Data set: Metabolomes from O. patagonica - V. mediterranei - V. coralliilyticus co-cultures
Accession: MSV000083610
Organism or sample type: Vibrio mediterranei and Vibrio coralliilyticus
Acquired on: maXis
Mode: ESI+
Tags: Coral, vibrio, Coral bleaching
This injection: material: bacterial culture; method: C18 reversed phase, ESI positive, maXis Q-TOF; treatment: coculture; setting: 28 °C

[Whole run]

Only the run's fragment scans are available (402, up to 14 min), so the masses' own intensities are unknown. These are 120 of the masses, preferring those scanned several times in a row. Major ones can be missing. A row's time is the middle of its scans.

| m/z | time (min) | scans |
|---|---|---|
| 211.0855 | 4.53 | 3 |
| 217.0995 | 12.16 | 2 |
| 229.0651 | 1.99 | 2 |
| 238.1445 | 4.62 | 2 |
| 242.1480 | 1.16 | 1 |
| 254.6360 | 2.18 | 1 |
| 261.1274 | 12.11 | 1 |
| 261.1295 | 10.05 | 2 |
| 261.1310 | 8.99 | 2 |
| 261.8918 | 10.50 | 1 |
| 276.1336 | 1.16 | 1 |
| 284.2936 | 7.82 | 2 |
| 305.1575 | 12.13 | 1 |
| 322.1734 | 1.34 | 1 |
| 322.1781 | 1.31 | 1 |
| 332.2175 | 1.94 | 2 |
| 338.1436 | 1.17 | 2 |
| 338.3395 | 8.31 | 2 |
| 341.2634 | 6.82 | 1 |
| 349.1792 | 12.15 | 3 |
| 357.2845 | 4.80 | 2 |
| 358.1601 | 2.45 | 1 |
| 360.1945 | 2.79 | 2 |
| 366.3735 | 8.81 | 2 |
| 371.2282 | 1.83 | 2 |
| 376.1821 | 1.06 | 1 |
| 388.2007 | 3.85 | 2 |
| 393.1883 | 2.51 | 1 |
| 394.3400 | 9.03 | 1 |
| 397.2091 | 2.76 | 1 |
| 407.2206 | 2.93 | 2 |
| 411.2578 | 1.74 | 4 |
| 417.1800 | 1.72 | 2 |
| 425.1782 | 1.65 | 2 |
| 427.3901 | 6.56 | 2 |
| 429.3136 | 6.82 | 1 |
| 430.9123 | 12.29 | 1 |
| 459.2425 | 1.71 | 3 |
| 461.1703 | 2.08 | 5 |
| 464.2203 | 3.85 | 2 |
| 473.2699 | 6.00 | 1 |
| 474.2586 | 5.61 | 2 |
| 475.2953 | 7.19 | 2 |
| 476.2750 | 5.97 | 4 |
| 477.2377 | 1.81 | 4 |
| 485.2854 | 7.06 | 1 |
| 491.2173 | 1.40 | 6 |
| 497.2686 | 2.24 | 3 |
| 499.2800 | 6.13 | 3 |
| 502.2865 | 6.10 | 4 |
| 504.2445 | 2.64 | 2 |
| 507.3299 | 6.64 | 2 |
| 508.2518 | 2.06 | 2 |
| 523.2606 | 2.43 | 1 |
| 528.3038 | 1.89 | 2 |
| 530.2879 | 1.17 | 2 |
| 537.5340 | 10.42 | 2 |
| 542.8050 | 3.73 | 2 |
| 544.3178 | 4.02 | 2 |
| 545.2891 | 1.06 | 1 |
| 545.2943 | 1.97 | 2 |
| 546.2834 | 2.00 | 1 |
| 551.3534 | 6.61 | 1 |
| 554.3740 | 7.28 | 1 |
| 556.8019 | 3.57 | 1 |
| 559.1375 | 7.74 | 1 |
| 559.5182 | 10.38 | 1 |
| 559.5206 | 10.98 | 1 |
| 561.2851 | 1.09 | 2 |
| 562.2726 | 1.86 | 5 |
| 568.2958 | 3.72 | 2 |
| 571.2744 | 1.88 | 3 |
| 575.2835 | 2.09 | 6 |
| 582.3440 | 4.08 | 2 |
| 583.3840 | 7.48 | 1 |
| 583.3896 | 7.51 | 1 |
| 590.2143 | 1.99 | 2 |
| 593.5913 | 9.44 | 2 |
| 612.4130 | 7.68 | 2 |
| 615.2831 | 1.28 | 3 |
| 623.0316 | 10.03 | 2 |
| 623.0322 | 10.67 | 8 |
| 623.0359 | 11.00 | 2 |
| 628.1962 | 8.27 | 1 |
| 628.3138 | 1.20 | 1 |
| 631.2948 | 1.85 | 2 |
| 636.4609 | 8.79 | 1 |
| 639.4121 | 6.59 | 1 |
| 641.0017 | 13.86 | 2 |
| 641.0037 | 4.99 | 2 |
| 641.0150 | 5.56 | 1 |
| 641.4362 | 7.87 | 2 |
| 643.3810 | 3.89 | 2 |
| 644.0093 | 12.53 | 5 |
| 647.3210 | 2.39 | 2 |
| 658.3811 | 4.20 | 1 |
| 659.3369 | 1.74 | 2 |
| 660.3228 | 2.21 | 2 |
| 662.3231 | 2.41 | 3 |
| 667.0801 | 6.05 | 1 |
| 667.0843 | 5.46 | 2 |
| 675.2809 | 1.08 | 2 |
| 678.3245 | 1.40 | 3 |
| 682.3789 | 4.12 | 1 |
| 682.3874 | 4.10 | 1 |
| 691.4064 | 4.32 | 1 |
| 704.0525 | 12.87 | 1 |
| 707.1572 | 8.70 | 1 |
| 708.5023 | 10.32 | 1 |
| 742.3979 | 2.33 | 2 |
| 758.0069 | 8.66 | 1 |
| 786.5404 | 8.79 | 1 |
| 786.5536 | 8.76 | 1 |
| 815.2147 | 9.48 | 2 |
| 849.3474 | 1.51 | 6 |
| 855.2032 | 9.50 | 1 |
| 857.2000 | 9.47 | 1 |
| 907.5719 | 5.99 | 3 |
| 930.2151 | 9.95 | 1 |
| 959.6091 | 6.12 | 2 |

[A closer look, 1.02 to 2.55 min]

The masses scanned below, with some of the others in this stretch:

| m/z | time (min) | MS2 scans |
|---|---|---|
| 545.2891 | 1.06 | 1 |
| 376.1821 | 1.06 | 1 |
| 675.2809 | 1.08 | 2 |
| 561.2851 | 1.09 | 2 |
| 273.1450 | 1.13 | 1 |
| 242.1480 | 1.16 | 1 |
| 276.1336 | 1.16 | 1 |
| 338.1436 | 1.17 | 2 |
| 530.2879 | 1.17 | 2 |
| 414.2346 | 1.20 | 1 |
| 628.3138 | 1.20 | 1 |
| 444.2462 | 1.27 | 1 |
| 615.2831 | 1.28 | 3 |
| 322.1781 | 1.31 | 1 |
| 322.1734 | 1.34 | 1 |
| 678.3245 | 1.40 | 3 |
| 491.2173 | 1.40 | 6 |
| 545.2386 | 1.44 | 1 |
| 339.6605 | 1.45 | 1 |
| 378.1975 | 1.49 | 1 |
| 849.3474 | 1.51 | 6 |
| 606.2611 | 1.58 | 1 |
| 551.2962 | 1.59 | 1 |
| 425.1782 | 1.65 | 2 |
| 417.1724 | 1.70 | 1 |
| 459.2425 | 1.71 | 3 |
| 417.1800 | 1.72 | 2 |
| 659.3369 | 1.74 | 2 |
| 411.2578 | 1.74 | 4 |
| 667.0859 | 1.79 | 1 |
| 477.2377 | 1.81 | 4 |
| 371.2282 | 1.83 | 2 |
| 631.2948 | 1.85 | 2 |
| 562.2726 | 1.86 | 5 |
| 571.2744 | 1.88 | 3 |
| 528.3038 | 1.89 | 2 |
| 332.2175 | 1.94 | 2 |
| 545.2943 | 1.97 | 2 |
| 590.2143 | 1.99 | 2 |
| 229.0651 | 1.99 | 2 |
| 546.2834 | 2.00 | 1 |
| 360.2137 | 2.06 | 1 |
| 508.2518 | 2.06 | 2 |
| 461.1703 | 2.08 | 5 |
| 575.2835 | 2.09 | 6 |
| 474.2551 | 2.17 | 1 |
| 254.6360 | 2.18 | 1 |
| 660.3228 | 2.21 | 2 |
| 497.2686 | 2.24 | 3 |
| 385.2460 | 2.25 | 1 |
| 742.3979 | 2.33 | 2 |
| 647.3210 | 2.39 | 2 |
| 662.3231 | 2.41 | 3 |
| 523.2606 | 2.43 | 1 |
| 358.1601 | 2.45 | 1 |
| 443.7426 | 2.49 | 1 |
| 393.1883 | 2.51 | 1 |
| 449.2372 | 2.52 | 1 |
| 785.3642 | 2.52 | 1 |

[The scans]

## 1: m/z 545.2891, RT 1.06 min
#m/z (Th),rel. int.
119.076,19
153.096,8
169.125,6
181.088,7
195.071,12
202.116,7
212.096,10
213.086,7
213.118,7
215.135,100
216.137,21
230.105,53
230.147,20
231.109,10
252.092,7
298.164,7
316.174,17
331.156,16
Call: Tentative composition C23H41N6O9+. A better scan would help confirm this.

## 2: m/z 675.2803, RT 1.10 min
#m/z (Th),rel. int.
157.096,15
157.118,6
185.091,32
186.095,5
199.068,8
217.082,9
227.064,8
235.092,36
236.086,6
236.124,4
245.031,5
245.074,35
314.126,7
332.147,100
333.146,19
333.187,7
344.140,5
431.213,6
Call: Likely formula C27H42N6O14 ([M+H]+, ion C27H43N6O14+). (p = 0.95).
Fragment ions:
m/z 157.096 C7H13N2O2+
m/z 185.091 C8H13N2O3+
m/z 236.124 C8H18N3O5+

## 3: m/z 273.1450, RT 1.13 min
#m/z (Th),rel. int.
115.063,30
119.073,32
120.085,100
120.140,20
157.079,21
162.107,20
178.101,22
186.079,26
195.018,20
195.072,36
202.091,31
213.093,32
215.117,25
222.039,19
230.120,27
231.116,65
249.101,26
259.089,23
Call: Unknown.

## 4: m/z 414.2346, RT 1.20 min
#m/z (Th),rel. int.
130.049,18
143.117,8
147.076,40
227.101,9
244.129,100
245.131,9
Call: Likely formula C18H31N5O6 ([M+H]+, ion C18H32N5O6+). (p = 0.99).
Fragment ions:
m/z 130.049 C5H8NO3+
m/z 147.076 C5H11N2O3+
m/z 244.129 C10H18N3O4+
Candidates for C18H31N5O6 [M+H]+, with the chance of each:
CCC(C)C(NC(=O)CN)C(=O)N1CCCC1C(=O)NC(CCC(N)=O)C(=O)O (in silico) (0.11)
CC(C)CC(NC(=O)CN)C(=O)N1CCCC1C(=O)NC(CCC(N)=O)C(=O)O (in silico) (0.05)
none of these (0.84)

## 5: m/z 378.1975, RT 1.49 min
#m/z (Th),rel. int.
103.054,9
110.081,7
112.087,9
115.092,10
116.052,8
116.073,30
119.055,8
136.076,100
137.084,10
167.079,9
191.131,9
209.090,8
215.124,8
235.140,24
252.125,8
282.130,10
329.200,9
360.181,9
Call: By mass alone: 103.054 C8H7+.

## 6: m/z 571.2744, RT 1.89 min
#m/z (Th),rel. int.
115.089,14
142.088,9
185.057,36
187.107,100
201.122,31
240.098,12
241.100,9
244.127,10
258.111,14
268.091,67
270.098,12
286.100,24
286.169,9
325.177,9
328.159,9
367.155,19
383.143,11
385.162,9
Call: Candidate ion formulas, none certain: C25H45N2NaO9P+ 0.09.

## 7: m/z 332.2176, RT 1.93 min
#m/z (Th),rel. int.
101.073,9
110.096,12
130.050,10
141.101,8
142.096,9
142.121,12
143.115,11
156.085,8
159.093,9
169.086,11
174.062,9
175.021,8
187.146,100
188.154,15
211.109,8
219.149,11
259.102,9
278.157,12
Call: By mass alone: 130.050 C5H8NO3+, 110.096 C7H12N+.

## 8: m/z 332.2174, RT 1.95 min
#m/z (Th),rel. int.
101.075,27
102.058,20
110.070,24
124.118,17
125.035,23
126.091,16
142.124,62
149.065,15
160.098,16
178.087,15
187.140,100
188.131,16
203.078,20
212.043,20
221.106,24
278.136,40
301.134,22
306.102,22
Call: By mass alone: 142.124 C8H16NO+.

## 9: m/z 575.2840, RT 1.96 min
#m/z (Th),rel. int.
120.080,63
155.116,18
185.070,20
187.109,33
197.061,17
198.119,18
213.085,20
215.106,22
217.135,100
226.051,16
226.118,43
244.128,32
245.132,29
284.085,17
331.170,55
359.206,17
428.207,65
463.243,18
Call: No confident match or formula.

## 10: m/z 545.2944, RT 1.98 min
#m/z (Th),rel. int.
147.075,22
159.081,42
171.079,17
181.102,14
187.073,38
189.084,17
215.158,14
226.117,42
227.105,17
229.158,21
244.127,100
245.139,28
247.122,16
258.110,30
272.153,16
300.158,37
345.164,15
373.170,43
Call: No confident match or formula.

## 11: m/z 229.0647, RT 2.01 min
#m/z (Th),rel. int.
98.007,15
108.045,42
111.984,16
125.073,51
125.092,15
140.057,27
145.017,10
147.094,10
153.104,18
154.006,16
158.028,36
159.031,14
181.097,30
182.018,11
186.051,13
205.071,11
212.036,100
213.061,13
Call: Likely formula C9H12N2O3S ([M+H]+, ion C9H13N2O3S+). A better scan would help confirm this. (p = 0.86).
Fragment ions:
m/z 98.007 C4H4NS+
m/z 108.045 C6H6NO+
m/z 111.984 C4H2NOS+
m/z 158.028 C6H8NO2S+ loss of C3H5NO
m/z 181.097 C9H13N2O2+ loss of OS
m/z 212.036 C9H10NO3S+ loss of NH3

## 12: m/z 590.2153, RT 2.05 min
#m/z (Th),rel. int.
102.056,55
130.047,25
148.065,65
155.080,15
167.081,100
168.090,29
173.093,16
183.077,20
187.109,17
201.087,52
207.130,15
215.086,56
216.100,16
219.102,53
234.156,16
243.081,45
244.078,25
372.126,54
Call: Likely formula C23H35N5O11S ([M+H]+, ion C23H36N5O11S+). (p = 0.87). Class: Polypeptides. A better scan would help confirm this.
Fragment ions:
m/z 102.056 C4H8NO2+
m/z 167.081 C8H11N2O2+
m/z 173.093 C7H13N2O3+
m/z 183.077 C8H11N2O3+
m/z 187.109 C8H15N2O3+
m/z 201.087 C8H13N2O4+
m/z 219.102 C13H15O3+
m/z 234.156 C8H20N5O3+
Candidates for C23H35N5O11S [M+H]+, with the chance of each:
CSCCC(NC(=O)C1CCC(=O)N1)C(=O)NC(CCC(=O)O)C(=O)NC(C)C(=O)NC(CCC(=O)O)C(=O)O (in silico) (0.18)
none of these (0.82)

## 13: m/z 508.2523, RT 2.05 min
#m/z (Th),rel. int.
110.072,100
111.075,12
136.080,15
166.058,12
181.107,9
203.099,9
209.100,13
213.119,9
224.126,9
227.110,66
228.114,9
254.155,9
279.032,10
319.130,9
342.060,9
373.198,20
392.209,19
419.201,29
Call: Likely formula C22H33N7O7 ([M+H]+, ion C22H34N7O7+). (p = 0.83). Class: Polypeptides. A better scan would help confirm this.
Fragment ions:
m/z 110.072 C5H8N3+
m/z 181.107 C7H17O5+
m/z 213.119 C5H17N4O5+
m/z 254.155 C17H20NO+
m/z 419.201 C19H27N6O5+ loss of C3H7NO2
Candidates for C22H33N7O7 [M+H]+, with the chance of each:
CC(C)CC(NC(=O)CNC(=O)C1CCC(=O)N1)C(=O)NC(Cc1cnc[nH]1)C(=O)NC(C)C(=O)O (in silico) (0.10)
CCC(C)C(NC(=O)CNC(=O)C1CCC(=O)N1)C(=O)NC(Cc1cnc[nH]1)C(=O)NC(C)C(=O)O (in silico) (0.06)
none of these (0.84)

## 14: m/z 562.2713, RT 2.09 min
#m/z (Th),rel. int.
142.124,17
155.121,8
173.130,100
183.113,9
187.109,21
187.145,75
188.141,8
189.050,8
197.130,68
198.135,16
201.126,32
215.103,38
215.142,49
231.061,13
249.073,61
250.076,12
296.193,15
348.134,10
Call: Likely formula C23H39N5O11 ([M+H]+, ion C23H40N5O11+). (p = 0.94).
Fragment ions:
m/z 142.124 C8H16NO+
m/z 183.113 C9H15N2O2+
m/z 187.109 C8H15N2O3+
m/z 187.145 C9H19N2O2+
m/z 197.130 C10H17N2O2+
m/z 215.103 C9H15N2O4+
m/z 231.061 C8H11N2O6+
m/z 249.073 C8H13N2O7+
m/z 296.193 C10H26N5O5+
m/z 348.134 C8H22N5O10+

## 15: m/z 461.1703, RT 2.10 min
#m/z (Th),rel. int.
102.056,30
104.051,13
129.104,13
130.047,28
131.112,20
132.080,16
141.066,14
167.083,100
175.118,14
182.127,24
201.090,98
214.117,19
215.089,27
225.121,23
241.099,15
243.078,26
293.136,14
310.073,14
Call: By mass alone: 102.056 C4H8NO2+.

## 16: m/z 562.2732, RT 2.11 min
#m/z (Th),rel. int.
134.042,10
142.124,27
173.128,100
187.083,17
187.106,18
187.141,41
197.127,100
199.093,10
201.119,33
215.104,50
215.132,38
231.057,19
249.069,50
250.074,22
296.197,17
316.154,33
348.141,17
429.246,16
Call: Likely formula C23H39N5O11 ([M+H]+, ion C23H40N5O11+). A better scan would help confirm this. (p = 0.93).
Fragment ions:
m/z 142.124 C8H16NO+
m/z 173.128 C8H17N2O2+
m/z 187.083 C6H11N4O3+
m/z 199.093 C5H15N2O6+
m/z 215.104 C9H15N2O4+
m/z 296.197 C15H26N3O3+
m/z 348.141 C13H22N3O8+

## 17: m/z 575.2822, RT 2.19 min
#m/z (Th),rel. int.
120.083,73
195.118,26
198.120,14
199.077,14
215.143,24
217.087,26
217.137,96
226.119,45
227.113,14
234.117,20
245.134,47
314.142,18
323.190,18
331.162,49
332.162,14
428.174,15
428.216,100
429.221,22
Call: [M+H]+ of C27H38N6O8; probably NC(=O)CCC(NC(=O)C1CCCN1C(=O)C1CCCN1C(=O)C(N)Cc1ccccc1)C(=O)NC(CO)C(=O)O or a near isomer. (p = 0.70). Class: Polypeptides.
Fragment ions:
m/z 195.118 C15H15+
m/z 215.143 C15H19O+
m/z 217.087 C13H13O3+
m/z 226.119 C10H16N3O3+
m/z 314.142 C19H16N5+
m/z 323.190 C12H27N4O6+
m/z 331.162 C13H23N4O6+
m/z 332.162 C17H22N3O4+

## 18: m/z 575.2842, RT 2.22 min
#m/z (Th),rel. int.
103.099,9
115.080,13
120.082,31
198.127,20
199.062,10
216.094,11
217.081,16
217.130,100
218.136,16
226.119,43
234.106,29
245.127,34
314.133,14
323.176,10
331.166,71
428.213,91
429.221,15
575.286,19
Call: [M+H]+ of C27H38N6O8; probably NC(=O)CCC(NC(=O)C1CCCN1C(=O)C1CCCN1C(=O)C(N)Cc1ccccc1)C(=O)NC(CO)C(=O)O or a near isomer. (p = 0.71). Class: Polypeptides. A better scan would help confirm this.
Fragment ions:
m/z 198.127 C14H16N+
m/z 217.130 C8H17N4O3+
m/z 226.119 C10H16N3O3+
m/z 323.176 C20H23N2O2+
m/z 331.166 C18H23N2O4+
m/z 428.213 C18H30N5O7+
m/z 429.221 C20H33N2O8+
m/z 575.286 C27H39N6O8+ precursor

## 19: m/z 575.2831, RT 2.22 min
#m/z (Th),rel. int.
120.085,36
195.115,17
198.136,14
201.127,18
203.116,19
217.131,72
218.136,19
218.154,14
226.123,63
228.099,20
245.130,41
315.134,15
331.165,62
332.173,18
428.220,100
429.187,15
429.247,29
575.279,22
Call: [M+H]+ of C27H38N6O8; probably NC(=O)CCC(NC(=O)C1CCCN1C(=O)C1CCCN1C(=O)C(N)Cc1ccccc1)C(=O)NC(CO)C(=O)O or a near isomer. (p = 0.72). Class: Polypeptides. A better scan would help confirm this.
Fragment ions:
m/z 198.136 C8H16N5O+
m/z 201.127 C14H17O+
m/z 218.154 C14H20NO+
m/z 226.123 C15H16NO+
m/z 245.130 C14H17N2O2+
m/z 331.165 C18H23N2O4+
m/z 428.220 C23H30N3O5+
m/z 429.187 C20H25N6O5+
m/z 575.279 C27H39N6O8+ precursor

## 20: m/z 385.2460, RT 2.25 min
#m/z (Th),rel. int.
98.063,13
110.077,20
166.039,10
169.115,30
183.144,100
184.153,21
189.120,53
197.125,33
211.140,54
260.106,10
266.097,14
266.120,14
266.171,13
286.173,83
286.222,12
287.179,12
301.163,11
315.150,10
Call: Composition C18H33N4O5+; not identified further. A better scan would help confirm this. Some main peaks are unassigned, so the spectrum may be mixed.

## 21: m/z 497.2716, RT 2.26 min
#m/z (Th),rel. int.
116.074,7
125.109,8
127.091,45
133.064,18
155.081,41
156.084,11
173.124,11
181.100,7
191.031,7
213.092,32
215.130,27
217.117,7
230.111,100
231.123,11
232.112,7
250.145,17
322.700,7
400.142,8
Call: Tentative composition C22H37N6O7+. (p = 0.58).
Fragment ions:
m/z 125.109 C7H13N2+
m/z 133.064 C9H9O+
m/z 155.081 C7H11N2O2+
m/z 181.100 C14H13+
m/z 213.092 C14H13O2+
m/z 215.130 C12H15N4+
m/z 232.112 C17H14N+
m/z 250.145 C14H20NO3+
Candidates for C22H36N6O7 [M+H]+, with the chance of each:
CCC(C)C(NC(=O)C1CCCN1C(=O)CN)C(=O)N1CCCC1C(=O)NC(CC(N)=O)C(=O)O (0.37)
none of these (0.63)

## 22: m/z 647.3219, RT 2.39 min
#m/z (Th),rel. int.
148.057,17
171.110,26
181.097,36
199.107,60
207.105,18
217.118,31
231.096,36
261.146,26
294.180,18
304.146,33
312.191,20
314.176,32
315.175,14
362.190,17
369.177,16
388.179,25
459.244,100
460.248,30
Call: Likely formula C27H46N6O12 ([M+H]+, ion C27H47N6O12+). (p = 0.91). Class: Polypeptides. A better scan would help confirm this.
Fragment ions:
m/z 181.097 C9H13N2O2+
m/z 217.118 C9H17N2O4+
m/z 314.176 C19H24NO3+
m/z 388.179 C14H30NO11+

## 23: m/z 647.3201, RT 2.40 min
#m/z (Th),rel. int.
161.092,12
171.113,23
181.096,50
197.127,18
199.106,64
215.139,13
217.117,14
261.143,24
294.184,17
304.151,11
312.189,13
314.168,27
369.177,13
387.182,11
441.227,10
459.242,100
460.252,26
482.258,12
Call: Likely formula C27H46N6O12 ([M+H]+, ion C27H47N6O12+). (p = 0.93). Class: Polypeptides.
Fragment ions:
m/z 161.092 C6H13N2O3+
m/z 171.113 C8H15N2O2+
m/z 215.139 C10H19N2O3+
m/z 304.151 C12H22N3O6+
m/z 312.189 C10H26N5O6+
m/z 314.168 C9H24N5O7+
m/z 387.182 C11H27N6O9+

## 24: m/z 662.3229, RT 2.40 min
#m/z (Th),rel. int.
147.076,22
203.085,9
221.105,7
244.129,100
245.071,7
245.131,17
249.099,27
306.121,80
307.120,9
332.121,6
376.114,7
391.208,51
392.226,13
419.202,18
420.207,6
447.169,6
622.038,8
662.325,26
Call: Likely formula C29H43N9O9 ([M+H]+, ion C29H44N9O9+). (p = 0.94). Class: Polypeptides.
Fragment ions:
m/z 147.076 C5H11N2O3+
m/z 203.085 C16H11+
m/z 662.325 C29H44N9O9+ precursor
Candidates for C29H43N9O9 [M+H]+, with the chance of each:
CC(C)CC(NC(=O)CNC(=O)C(Cc1cnc[nH]1)NC(=O)C1CCC(=O)N1)C(=O)N1CCCC1C(=O)NC(CCC(N)=O)C(=O)O (in silico) (0.12)
CCC(C)C(NC(=O)CNC(=O)C(Cc1cnc[nH]1)NC(=O)C1CCC(=O)N1)C(=O)N1CCCC1C(=O)NC(CCC(N)=O)C(=O)O (in silico) (0.09)
none of these (0.79)

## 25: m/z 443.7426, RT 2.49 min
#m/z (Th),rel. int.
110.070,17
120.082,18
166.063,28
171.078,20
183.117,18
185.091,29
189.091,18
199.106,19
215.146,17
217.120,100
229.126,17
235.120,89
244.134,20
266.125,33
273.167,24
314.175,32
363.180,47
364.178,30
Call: By mass alone: 120.082 C8H10N+. Commonly read as 120.082 (phenylalanine immonium), though other structures fit.

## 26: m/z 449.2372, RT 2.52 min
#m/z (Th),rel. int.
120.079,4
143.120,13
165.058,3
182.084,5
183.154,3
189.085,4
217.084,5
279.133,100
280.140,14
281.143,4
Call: Likely formula C22H32N4O6 ([M+H]+, ion C22H33N4O6+). (p = 0.95).
Fragment ions:
m/z 279.133 C14H19N2O4+
Candidates for C22H32N4O6 [M+H]+, with the chance of each:
CCC(C)C(NC(=O)CN)C(=O)N1CCCC1C(=O)NC(Cc1ccc(O)cc1)C(=O)O (in silico) (0.17)
CC(N)C(=O)NC(C(=O)N1CCCC1C(=O)NC(Cc1ccc(O)cc1)C(=O)O)C(C)C (in silico) (0.03)
CC(C)CC(NC(=O)CN)C(=O)N1CCCC1C(=O)NC(Cc1ccc(O)cc1)C(=O)O (in silico) (0.03)
none of these (0.77)

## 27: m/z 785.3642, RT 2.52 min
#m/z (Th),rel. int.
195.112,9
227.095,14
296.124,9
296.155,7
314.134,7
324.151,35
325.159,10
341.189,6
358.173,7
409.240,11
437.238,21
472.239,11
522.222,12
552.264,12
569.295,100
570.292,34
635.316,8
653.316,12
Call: Tentative composition C33H53N8O14+. (p = 0.59).
Fragment ions:
m/z 195.112 C10H15N2O2+
m/z 653.316 C29H45N6O11+

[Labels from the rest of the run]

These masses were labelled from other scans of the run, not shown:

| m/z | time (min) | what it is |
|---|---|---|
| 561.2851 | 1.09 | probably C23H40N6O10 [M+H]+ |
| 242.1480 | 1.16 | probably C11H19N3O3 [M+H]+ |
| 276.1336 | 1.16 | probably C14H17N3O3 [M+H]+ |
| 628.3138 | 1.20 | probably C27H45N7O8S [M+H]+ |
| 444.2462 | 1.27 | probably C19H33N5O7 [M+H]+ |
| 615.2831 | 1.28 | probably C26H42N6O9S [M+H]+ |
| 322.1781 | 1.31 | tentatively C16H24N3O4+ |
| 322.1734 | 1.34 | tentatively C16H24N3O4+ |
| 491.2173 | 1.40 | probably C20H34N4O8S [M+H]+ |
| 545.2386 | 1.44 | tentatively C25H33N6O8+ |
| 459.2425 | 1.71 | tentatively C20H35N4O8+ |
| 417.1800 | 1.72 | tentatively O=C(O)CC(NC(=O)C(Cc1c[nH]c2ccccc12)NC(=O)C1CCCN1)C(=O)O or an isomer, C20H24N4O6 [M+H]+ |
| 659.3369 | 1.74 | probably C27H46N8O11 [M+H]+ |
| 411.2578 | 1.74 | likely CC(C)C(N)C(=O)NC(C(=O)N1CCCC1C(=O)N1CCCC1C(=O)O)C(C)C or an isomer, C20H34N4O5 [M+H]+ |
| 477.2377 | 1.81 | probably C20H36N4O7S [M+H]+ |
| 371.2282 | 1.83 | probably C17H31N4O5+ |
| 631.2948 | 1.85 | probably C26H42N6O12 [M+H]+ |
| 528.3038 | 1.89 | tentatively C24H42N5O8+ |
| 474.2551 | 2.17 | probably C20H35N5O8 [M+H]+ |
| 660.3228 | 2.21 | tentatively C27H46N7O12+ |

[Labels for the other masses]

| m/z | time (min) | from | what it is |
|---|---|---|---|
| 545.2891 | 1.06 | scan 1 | tentatively C23H41N6O9+ |
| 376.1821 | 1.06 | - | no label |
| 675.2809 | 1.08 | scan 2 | probably C27H42N6O14 [M+H]+ |
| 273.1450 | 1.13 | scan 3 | no label |
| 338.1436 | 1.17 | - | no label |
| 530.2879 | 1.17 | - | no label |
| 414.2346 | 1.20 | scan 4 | probably C18H31N5O6 [M+H]+ |
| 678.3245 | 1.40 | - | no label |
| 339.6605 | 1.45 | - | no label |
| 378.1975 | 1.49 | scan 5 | no label |
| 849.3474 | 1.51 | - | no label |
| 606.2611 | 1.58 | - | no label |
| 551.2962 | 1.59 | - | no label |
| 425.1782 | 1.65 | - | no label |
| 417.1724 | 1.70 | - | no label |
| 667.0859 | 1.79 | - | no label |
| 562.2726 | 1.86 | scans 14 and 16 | probably C23H39N5O11 [M+H]+ |
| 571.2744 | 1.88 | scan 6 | no label |
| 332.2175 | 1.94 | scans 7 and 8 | no label |
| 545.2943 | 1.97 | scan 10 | no label |
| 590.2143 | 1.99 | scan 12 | probably C23H35N5O11S [M+H]+ |
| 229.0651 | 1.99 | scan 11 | probably C9H12N2O3S [M+H]+ |
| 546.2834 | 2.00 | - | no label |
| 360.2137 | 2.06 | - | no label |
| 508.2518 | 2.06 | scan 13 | probably C22H33N7O7 [M+H]+ |
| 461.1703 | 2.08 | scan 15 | no label |
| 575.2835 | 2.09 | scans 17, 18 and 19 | likely NC(=O)CCC(NC(=O)C1CCCN1C(=O)C1CCCN1C(=O)C(N)Cc1ccccc1)C(=O)NC(CO)C(=O)O or an isomer, C27H38N6O8 [M+H]+ |
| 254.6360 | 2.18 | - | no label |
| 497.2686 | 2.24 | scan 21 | tentatively C22H37N6O7+ |
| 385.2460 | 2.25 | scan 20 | probably C18H33N4O5+ (the spectrum may be mixed) |
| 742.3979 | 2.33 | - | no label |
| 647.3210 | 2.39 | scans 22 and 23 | probably C27H46N6O12 [M+H]+ |
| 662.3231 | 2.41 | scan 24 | probably C29H43N9O9 [M+H]+ |
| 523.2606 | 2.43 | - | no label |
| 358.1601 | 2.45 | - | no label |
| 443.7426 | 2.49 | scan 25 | no label |
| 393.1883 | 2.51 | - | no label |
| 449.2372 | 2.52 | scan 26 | probably C22H32N4O6 [M+H]+ |
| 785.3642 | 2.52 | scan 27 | tentatively C33H53N8O14+ |